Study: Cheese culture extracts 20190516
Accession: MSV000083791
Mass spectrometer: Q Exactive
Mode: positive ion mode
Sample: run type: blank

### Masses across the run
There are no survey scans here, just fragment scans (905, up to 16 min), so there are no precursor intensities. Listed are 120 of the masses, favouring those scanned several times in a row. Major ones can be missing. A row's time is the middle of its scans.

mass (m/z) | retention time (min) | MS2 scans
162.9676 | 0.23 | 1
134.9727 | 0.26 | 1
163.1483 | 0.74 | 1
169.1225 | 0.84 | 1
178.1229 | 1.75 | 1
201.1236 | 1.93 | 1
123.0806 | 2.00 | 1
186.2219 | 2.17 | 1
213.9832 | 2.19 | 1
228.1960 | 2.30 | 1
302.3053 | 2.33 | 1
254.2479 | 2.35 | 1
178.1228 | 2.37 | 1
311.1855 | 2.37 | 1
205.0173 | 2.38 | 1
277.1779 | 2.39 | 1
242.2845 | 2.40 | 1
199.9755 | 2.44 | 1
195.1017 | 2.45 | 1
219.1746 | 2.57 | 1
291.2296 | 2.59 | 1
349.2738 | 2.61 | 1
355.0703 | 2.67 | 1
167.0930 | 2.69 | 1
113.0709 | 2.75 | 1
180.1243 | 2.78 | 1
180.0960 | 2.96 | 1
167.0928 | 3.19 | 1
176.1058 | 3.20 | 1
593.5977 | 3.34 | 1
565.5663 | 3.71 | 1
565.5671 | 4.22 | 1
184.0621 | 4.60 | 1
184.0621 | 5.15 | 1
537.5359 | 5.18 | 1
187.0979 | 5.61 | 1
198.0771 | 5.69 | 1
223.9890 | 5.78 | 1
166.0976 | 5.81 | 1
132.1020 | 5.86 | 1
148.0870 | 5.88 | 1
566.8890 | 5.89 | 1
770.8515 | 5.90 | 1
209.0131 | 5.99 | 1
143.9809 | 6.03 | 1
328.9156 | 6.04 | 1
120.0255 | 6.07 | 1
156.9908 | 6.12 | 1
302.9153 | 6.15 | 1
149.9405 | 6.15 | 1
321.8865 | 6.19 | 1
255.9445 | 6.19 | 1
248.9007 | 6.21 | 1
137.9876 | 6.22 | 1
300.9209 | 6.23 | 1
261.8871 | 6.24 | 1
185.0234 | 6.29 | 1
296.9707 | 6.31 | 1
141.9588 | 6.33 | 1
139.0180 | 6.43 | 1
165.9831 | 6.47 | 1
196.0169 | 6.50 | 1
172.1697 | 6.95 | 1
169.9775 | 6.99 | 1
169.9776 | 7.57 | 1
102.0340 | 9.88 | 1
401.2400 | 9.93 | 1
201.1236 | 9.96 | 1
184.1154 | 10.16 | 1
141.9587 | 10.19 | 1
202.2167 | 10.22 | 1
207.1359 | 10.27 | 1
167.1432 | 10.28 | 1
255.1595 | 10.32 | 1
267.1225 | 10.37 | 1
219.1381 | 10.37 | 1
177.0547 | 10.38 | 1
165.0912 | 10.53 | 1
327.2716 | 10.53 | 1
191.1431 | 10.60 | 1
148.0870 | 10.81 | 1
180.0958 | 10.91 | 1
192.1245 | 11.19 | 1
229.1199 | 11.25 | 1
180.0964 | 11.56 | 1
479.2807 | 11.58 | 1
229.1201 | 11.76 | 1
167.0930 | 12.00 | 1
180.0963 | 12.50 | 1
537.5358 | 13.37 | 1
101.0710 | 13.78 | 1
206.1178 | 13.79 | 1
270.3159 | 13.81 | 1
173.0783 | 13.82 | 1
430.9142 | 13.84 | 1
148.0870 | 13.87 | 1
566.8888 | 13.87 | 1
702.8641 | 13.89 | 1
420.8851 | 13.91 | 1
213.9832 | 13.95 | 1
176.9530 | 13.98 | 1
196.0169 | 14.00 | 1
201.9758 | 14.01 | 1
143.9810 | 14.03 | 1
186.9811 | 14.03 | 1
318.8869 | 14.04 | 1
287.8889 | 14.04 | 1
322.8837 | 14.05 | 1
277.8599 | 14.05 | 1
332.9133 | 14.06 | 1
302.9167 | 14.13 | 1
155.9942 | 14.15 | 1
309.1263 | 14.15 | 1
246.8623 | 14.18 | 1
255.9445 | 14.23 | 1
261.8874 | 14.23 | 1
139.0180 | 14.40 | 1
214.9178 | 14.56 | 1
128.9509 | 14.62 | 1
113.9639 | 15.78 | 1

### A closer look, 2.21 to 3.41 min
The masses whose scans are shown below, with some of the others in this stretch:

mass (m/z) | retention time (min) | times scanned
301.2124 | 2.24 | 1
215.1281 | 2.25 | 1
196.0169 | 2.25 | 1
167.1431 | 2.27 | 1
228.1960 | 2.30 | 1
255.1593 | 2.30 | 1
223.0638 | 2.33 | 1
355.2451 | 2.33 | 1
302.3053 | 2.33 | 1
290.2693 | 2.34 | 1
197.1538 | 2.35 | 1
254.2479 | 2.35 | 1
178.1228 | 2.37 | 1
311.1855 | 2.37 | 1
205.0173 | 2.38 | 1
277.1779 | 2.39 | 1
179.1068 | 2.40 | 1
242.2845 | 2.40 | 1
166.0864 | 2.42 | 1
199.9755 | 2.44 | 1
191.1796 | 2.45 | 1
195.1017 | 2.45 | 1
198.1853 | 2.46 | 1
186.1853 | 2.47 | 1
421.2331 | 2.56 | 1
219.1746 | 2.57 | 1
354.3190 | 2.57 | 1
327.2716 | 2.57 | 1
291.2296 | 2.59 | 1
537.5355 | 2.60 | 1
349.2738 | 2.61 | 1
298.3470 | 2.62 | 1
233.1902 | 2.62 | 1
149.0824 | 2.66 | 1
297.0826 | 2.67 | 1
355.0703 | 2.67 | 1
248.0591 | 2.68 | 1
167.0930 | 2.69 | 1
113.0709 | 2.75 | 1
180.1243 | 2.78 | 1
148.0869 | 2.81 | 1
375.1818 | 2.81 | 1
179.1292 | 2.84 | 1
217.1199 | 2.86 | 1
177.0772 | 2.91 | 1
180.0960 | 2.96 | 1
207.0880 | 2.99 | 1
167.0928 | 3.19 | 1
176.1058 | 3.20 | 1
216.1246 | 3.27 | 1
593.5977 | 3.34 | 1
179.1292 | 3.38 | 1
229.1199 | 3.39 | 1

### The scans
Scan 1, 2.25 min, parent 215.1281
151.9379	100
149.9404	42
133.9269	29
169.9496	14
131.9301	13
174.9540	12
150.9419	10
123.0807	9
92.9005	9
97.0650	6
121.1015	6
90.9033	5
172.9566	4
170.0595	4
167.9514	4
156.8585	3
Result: Tentative composition C11H19O4+. This ion alone may not settle the call. Some main peaks are unassigned, so the spectrum may be mixed.

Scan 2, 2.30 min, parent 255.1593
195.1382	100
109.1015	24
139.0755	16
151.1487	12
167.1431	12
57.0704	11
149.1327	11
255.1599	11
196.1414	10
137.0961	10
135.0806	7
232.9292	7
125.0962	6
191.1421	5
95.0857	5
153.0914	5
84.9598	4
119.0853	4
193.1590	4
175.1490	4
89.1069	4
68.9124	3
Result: Likely formula C14H22O4 ([M+H]+, ion C14H23O4+). Estimated probability 0.90.
Assigned peaks: m/z 255.1599 precursor; m/z 195.1382 C12H19O2+ (C2H4O2 lost); m/z 193.1590 C13H21O+ (CH2O3 lost); m/z 175.1490 C13H19+ (CH4O4 lost); m/z 167.1431 C11H19O+ (C3H4O3 lost); m/z 153.0914 C9H13O2+; m/z 151.1487 C11H19+; m/z 149.1327 C11H17+; m/z 139.0755 C8H11O2+; m/z 137.0961 C9H13O+; m/z 135.0806 C9H11O+; m/z 125.0962 C8H13O+; m/z 119.0853 C9H11+; m/z 109.1015 C8H13+; m/z 95.0857 C7H11+; m/z 57.0704 C4H9+

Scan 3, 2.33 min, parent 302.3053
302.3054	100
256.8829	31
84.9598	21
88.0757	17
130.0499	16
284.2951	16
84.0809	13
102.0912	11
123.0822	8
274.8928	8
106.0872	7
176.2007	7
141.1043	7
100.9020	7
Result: Ion formula C18H40NO2+; adduct and structure open.

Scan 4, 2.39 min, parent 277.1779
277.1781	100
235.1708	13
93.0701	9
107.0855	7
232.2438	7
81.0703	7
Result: Tentative composition C15H26NaO3+. Estimated probability 0.52.
Assigned peaks: m/z 277.1781 precursor; m/z 107.0855 C8H11+; m/z 93.0701 C7H9+; m/z 81.0703 C6H9+

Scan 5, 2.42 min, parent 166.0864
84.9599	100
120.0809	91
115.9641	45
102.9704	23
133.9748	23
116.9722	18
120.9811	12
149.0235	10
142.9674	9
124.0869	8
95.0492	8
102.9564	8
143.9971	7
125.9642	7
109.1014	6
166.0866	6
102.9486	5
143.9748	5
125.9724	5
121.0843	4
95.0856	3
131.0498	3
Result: Likely formula C9H11NO2 ([M+H]+, ion C9H12NO2+). Some main peaks are unassigned, so the spectrum may be mixed.

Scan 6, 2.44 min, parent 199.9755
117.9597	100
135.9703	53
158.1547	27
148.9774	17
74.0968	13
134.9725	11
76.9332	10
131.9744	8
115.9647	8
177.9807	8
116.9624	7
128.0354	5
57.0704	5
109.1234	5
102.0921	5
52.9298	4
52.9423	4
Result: Reads as inorganic or metal-containing ion. Estimated probability 0.80.

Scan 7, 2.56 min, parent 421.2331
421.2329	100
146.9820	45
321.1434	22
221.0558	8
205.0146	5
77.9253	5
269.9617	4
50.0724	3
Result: Likely formula C18H39O7P ([M+Na]+, ion C18H39NaO7P+). Estimated probability 0.97. Class: Organic phosphoric acids and derivatives.
Assigned peaks: m/z 421.2329 precursor; m/z 321.1434 C12H27NaO6P+; m/z 221.0558 C6H15NaO5P+; m/z 146.9820 C2H5NaO4P+

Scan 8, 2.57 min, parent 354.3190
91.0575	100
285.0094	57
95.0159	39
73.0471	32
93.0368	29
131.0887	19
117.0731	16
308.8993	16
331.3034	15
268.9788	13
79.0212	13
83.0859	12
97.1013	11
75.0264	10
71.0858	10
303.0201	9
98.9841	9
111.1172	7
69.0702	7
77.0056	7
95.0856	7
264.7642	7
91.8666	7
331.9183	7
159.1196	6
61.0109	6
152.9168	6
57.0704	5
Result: Low-mass fragments fit 111.1172 C8H15+, 97.1013 C7H13+, 95.0856 C7H11+, 83.0859 C6H11+, 71.0858 C5H11+, 69.0702 C5H9+, 57.0704 C4H9+.

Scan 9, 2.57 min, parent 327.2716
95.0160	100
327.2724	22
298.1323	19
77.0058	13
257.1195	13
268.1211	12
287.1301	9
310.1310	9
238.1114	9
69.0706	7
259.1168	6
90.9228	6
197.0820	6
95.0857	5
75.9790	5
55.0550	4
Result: Low-mass fragments fit 95.0857 C7H11+, 69.0706 C5H9+.

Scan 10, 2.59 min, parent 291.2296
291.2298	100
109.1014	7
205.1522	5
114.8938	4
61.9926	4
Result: Ion formula C17H32NaO2+; adduct and structure open. This ion alone may not settle the call.

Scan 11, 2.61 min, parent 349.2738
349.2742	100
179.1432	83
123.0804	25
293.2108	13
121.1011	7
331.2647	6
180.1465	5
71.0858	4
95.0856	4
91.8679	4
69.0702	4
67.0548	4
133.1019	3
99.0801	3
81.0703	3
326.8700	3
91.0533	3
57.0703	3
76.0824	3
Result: Ion formula C22H37O3+; adduct and structure open. Estimated probability 0.99.
Assigned peaks: m/z 349.2742 precursor; m/z 331.2647 C22H35O2+ (H2O lost); m/z 293.2108 C18H29O3+ (C4H8 lost); m/z 179.1432 C12H19O+; m/z 133.1019 C10H13+; m/z 123.0804 C8H11O+; m/z 121.1011 C9H13+; m/z 99.0801 C6H11O+; m/z 95.0856 C7H11+; m/z 71.0858 C5H11+; m/z 69.0702 C5H9+; m/z 67.0548 C5H7+

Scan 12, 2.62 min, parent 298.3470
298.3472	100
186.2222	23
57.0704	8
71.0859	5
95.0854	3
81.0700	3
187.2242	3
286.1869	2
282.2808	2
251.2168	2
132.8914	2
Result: Ion formula C20H44N+; adduct and structure open. Estimated probability 1.00.
Assigned peaks: m/z 298.3472 precursor; m/z 186.2222 C12H28N+; m/z 71.0859 C5H11+; m/z 57.0704 C4H9+

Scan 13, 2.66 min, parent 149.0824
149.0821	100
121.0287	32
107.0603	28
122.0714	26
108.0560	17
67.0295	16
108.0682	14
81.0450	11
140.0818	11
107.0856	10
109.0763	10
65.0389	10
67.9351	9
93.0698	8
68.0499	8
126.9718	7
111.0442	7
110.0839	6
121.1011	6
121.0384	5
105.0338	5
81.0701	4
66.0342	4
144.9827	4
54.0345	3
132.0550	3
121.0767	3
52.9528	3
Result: Ion formula C7H9N4+; adduct and structure open. Estimated probability 1.00.
Assigned peaks: m/z 149.0821 precursor; m/z 132.0550 C7H6N3+ (NH3 lost); m/z 122.0714 C6H8N3+ (HCN lost); m/z 109.0763 C6H9N2+ (CN2 lost); m/z 108.0682 C6H8N2+•; m/z 108.0560 C5H6N3+ (C2H3N lost); m/z 107.0603 C6H7N2+ (CH2N2 lost); m/z 81.0450 C4H5N2+ (C3H4N2 lost); m/z 68.0499 C4H6N+ (C3H3N3 lost); m/z 67.0295 C3H3N2+ (C4H6N2 lost); m/z 66.0342 C4H4N+ (C3H5N3 lost); m/z 65.0389 C5H5+ (C2H4N4 lost); m/z 54.0345 C3H4N+ (C4H5N3 lost)

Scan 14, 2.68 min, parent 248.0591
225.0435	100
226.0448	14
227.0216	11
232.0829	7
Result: Reads as siloxane background ion. Estimated probability 0.95.

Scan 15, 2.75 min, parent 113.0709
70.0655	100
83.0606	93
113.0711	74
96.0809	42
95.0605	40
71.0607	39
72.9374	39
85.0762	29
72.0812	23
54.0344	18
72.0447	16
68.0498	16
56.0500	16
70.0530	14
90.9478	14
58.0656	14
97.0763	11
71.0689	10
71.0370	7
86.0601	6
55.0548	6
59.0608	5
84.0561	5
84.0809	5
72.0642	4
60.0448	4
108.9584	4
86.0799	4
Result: Likely formula C5H8N2O ([M+H]+, ion C5H9N2O+). Estimated probability 0.75.
Assigned peaks: m/z 113.0711 precursor; m/z 95.0605 C5H7N2+ (H2O lost); m/z 86.0601 C4H8NO+ (HCN lost); m/z 85.0762 C4H9N2+ (CO lost); m/z 83.0606 C4H7N2+ (CH2O lost); m/z 72.0447 C3H6NO+ (C2H3N lost); m/z 71.0607 C3H7N2+ (C2H2O lost); m/z 70.0655 C4H8N+ (HNCO lost); m/z 68.0498 C4H6N+ (CH3NO lost); m/z 60.0448 C2H6NO+ (C3H3N lost); m/z 59.0608 C2H7N2+ (C3H2O lost); m/z 58.0656 C3H8N+ (C2HNO lost); m/z 56.0500 C3H6N+ (C2H3NO lost); m/z 55.0548 C4H7+ (CH2N2O lost); m/z 54.0344 C3H4N+ (C2H5NO lost)

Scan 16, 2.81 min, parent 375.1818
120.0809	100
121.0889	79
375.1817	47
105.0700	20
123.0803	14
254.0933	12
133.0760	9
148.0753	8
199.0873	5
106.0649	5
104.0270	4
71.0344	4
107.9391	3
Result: Likely formula C22H22N4O2 ([M+H]+, ion C22H23N4O2+). Estimated probability 0.94.
Chance of each structure for C22H22N4O2 [M+H]+: 4,6-bis[(2,4-dimethylphenyl)diazenyl]benzene-1,3-diol, Cc1ccc(N=Nc2cc(N=Nc3ccc(C)cc3C)c(O)cc2O)c(C)c1 0.10; Cc1ccc(NN=c2ccc(=O)c(=NNc3ccc(C)cc3C)c2=O)c(C)c1 0.10; other 0.80
Assigned peaks: m/z 375.1817 precursor; m/z 254.0933 C14H12N3O2+; m/z 199.0873 C12H11N2O+; m/z 148.0753 C9H10NO+; m/z 133.0760 C8H9N2+; m/z 123.0803 C8H11O+; m/z 121.0889 C8H11N+•; m/z 120.0809 C8H10N+; m/z 106.0649 C7H8N+; m/z 105.0700 C8H9+

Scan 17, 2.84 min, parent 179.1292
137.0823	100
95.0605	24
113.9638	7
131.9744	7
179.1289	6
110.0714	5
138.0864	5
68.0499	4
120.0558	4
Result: Ion formula C9H15N4+; adduct and structure open. Estimated probability 1.00.
Assigned peaks: m/z 179.1289 precursor; m/z 137.0823 C6H9N4+ (C3H6 lost); m/z 120.0558 C6H6N3+ (C3H9N lost); m/z 110.0714 C5H8N3+ (C4H7N lost); m/z 95.0605 C5H7N2+ (C4H8N2 lost); m/z 68.0499 C4H6N+

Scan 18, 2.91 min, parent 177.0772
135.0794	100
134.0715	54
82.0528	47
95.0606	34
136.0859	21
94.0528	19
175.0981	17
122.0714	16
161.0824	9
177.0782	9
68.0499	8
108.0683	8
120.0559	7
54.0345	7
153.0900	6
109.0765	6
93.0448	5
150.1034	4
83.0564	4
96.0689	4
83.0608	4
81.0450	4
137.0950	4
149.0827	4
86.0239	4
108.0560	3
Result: Tentative composition C8H9N4O+. Estimated probability 0.85.
Assigned peaks: m/z 177.0782 precursor; m/z 135.0794 C7H9N3+•; m/z 134.0715 C7H8N3+ (HNCO lost); m/z 122.0714 C6H8N3+ (C2HNO lost); m/z 120.0559 C6H6N3+ (C2H3NO lost); m/z 109.0765 C6H9N2+ (C2N2O lost); m/z 95.0606 C5H7N2+ (C3H2N2O lost); m/z 94.0528 C5H6N2+•; m/z 93.0448 C5H5N2+ (C3H4N2O lost); m/z 68.0499 C4H6N+; m/z 54.0345 C3H4N+

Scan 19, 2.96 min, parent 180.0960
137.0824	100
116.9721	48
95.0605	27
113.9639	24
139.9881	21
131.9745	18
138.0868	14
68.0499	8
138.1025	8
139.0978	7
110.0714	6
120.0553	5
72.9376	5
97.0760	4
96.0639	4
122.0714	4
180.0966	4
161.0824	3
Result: No annotation.

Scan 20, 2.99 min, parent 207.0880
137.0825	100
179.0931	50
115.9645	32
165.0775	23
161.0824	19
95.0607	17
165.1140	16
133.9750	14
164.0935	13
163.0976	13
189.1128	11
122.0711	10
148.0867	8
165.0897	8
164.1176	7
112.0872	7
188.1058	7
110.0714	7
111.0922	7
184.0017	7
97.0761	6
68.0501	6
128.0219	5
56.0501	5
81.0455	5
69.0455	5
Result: Tentative composition C9H11N4O2+. This spectrum alone may not be enough to confirm it. Estimated probability 0.67.
Assigned peaks: m/z 179.0931 C8H11N4O+ (CO lost); m/z 165.0775 C7H9N4O+ (C2H2O lost); m/z 163.0976 C8H11N4+ (CO2 lost); m/z 161.0824 C8H9N4+ (CH2O2 lost); m/z 148.0867 C8H10N3+ (CHNO2 lost); m/z 137.0825 C6H9N4+ (C3H2O2 lost); m/z 122.0711 C6H8N3+ (C3H3NO2 lost); m/z 111.0922 C6H11N2+ (C3N2O2 lost); m/z 110.0714 C5H8N3+ (C4H3NO2 lost); m/z 97.0761 C5H9N2+; m/z 95.0607 C5H7N2+; m/z 81.0455 C4H5N2+; m/z 69.0455 C3H5N2+; m/z 68.0501 C4H6N+; m/z 56.0501 C3H6N+

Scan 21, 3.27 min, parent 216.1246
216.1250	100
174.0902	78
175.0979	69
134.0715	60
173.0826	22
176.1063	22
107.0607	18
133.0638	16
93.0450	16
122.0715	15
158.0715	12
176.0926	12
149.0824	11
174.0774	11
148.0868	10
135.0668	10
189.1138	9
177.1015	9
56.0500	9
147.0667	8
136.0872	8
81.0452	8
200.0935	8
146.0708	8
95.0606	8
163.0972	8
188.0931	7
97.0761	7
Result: Tentative composition C11H14N5+. This spectrum alone may not be enough to confirm it. Estimated probability 0.80.
Assigned peaks: m/z 216.1250 precursor; m/z 200.0935 C10H10N5+ (CH4 lost); m/z 189.1138 C10H13N4+ (HCN lost); m/z 188.0931 C9H10N5+ (C2H4 lost); m/z 176.1063 C9H12N4+•; m/z 175.0979 C9H11N4+ (C2H3N lost); m/z 174.0902 C9H10N4+•; m/z 174.0774 C8H8N5+ (C3H6 lost); m/z 173.0826 C9H9N4+ (C2H5N lost); m/z 163.0972 C8H11N4+ (C3H3N lost); m/z 158.0715 C9H8N3+ (C2H6N2 lost); m/z 149.0824 C7H9N4+ (C4H5N lost); m/z 148.0868 C8H10N3+ (C3H4N2 lost); m/z 147.0667 C7H7N4+ (C4H7N lost); m/z 146.0708 C8H8N3+ (C3H6N2 lost); m/z 136.0872 C7H10N3+ (C4H4N2 lost); m/z 135.0668 C6H7N4+ (C5H7N lost); m/z 134.0715 C7H8N3+ (C4H6N2 lost); m/z 133.0638 C7H7N3+•; m/z 122.0715 C6H8N3+ (C5H6N2 lost); m/z 107.0607 C6H7N2+; m/z 97.0761 C5H9N2+; m/z 95.0606 C5H7N2+; m/z 93.0450 C5H5N2+; m/z 81.0452 C4H5N2+; m/z 56.0500 C3H6N+

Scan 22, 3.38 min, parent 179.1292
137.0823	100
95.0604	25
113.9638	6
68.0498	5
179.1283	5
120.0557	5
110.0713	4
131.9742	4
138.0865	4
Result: Ion formula C9H15N4+; adduct and structure open. Estimated probability 1.00.
Assigned peaks: m/z 179.1283 precursor; m/z 137.0823 C6H9N4+ (C3H6 lost); m/z 120.0557 C6H6N3+ (C3H9N lost); m/z 110.0713 C5H8N3+ (C4H7N lost); m/z 95.0604 C5H7N2+ (C4H8N2 lost); m/z 68.0498 C4H6N+

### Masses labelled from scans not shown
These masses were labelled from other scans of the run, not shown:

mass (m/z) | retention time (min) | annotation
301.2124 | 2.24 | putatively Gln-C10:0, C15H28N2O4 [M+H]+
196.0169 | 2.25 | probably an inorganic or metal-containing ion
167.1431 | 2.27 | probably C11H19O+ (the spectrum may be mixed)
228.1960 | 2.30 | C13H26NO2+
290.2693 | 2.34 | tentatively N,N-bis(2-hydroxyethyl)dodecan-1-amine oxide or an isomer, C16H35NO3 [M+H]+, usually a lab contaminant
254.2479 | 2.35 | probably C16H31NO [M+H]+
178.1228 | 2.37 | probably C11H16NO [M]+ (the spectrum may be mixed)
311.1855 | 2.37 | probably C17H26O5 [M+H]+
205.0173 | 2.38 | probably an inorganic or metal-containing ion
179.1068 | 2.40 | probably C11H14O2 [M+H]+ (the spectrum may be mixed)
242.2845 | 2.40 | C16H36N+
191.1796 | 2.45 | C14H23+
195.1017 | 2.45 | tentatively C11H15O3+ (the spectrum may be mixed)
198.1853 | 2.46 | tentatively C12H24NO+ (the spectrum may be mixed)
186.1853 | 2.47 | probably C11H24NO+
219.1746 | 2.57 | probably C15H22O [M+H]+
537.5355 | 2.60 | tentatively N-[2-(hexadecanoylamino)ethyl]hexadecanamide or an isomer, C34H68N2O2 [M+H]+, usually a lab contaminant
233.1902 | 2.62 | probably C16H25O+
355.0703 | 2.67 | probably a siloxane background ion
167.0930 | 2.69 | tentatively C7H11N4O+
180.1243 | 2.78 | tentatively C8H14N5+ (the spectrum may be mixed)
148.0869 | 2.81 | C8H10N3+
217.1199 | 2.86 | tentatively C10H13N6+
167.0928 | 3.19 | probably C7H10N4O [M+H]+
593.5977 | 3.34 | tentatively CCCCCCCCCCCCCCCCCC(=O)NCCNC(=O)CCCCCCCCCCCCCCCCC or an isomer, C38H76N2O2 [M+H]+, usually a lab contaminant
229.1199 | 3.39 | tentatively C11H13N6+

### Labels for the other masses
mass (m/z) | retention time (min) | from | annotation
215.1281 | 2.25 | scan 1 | tentatively C11H19O4+ (the spectrum may be mixed)
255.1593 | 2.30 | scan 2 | probably C14H22O4 [M+H]+
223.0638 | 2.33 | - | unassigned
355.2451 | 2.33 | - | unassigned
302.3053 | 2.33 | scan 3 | probably C18H40NO2+
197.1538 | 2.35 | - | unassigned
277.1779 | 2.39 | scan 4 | tentatively C15H26NaO3+
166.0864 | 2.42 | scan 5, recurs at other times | probably C9H11NO2 [M+H]+ (the spectrum may be mixed) (perhaps background, or a peak's tail)
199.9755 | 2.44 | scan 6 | probably an inorganic or metal-containing ion
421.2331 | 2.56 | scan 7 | probably C18H39O7P [M+Na]+
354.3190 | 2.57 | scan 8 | unassigned
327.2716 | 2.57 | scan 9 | unassigned
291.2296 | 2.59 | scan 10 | probably C17H32NaO2+
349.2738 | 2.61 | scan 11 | C22H37O3+
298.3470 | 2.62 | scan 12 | C20H44N+
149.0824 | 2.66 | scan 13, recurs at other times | C7H9N4+ (perhaps background, or a peak's tail)
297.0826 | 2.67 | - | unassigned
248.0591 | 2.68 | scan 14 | probably a siloxane background ion
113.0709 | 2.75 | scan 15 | probably C5H8N2O [M+H]+
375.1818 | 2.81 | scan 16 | probably C22H22N4O2 [M+H]+
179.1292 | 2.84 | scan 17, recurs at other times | C9H15N4+ (perhaps background, or a peak's tail)
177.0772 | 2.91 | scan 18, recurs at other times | tentatively C8H9N4O+ (perhaps background, or a peak's tail)
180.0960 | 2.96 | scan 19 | unassigned
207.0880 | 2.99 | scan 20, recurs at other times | tentatively C9H11N4O2+ (perhaps background, or a peak's tail)
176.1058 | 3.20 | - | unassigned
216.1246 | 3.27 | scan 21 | tentatively C11H14N5+
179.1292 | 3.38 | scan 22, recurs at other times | C9H15N4+ (perhaps background, or a peak's tail)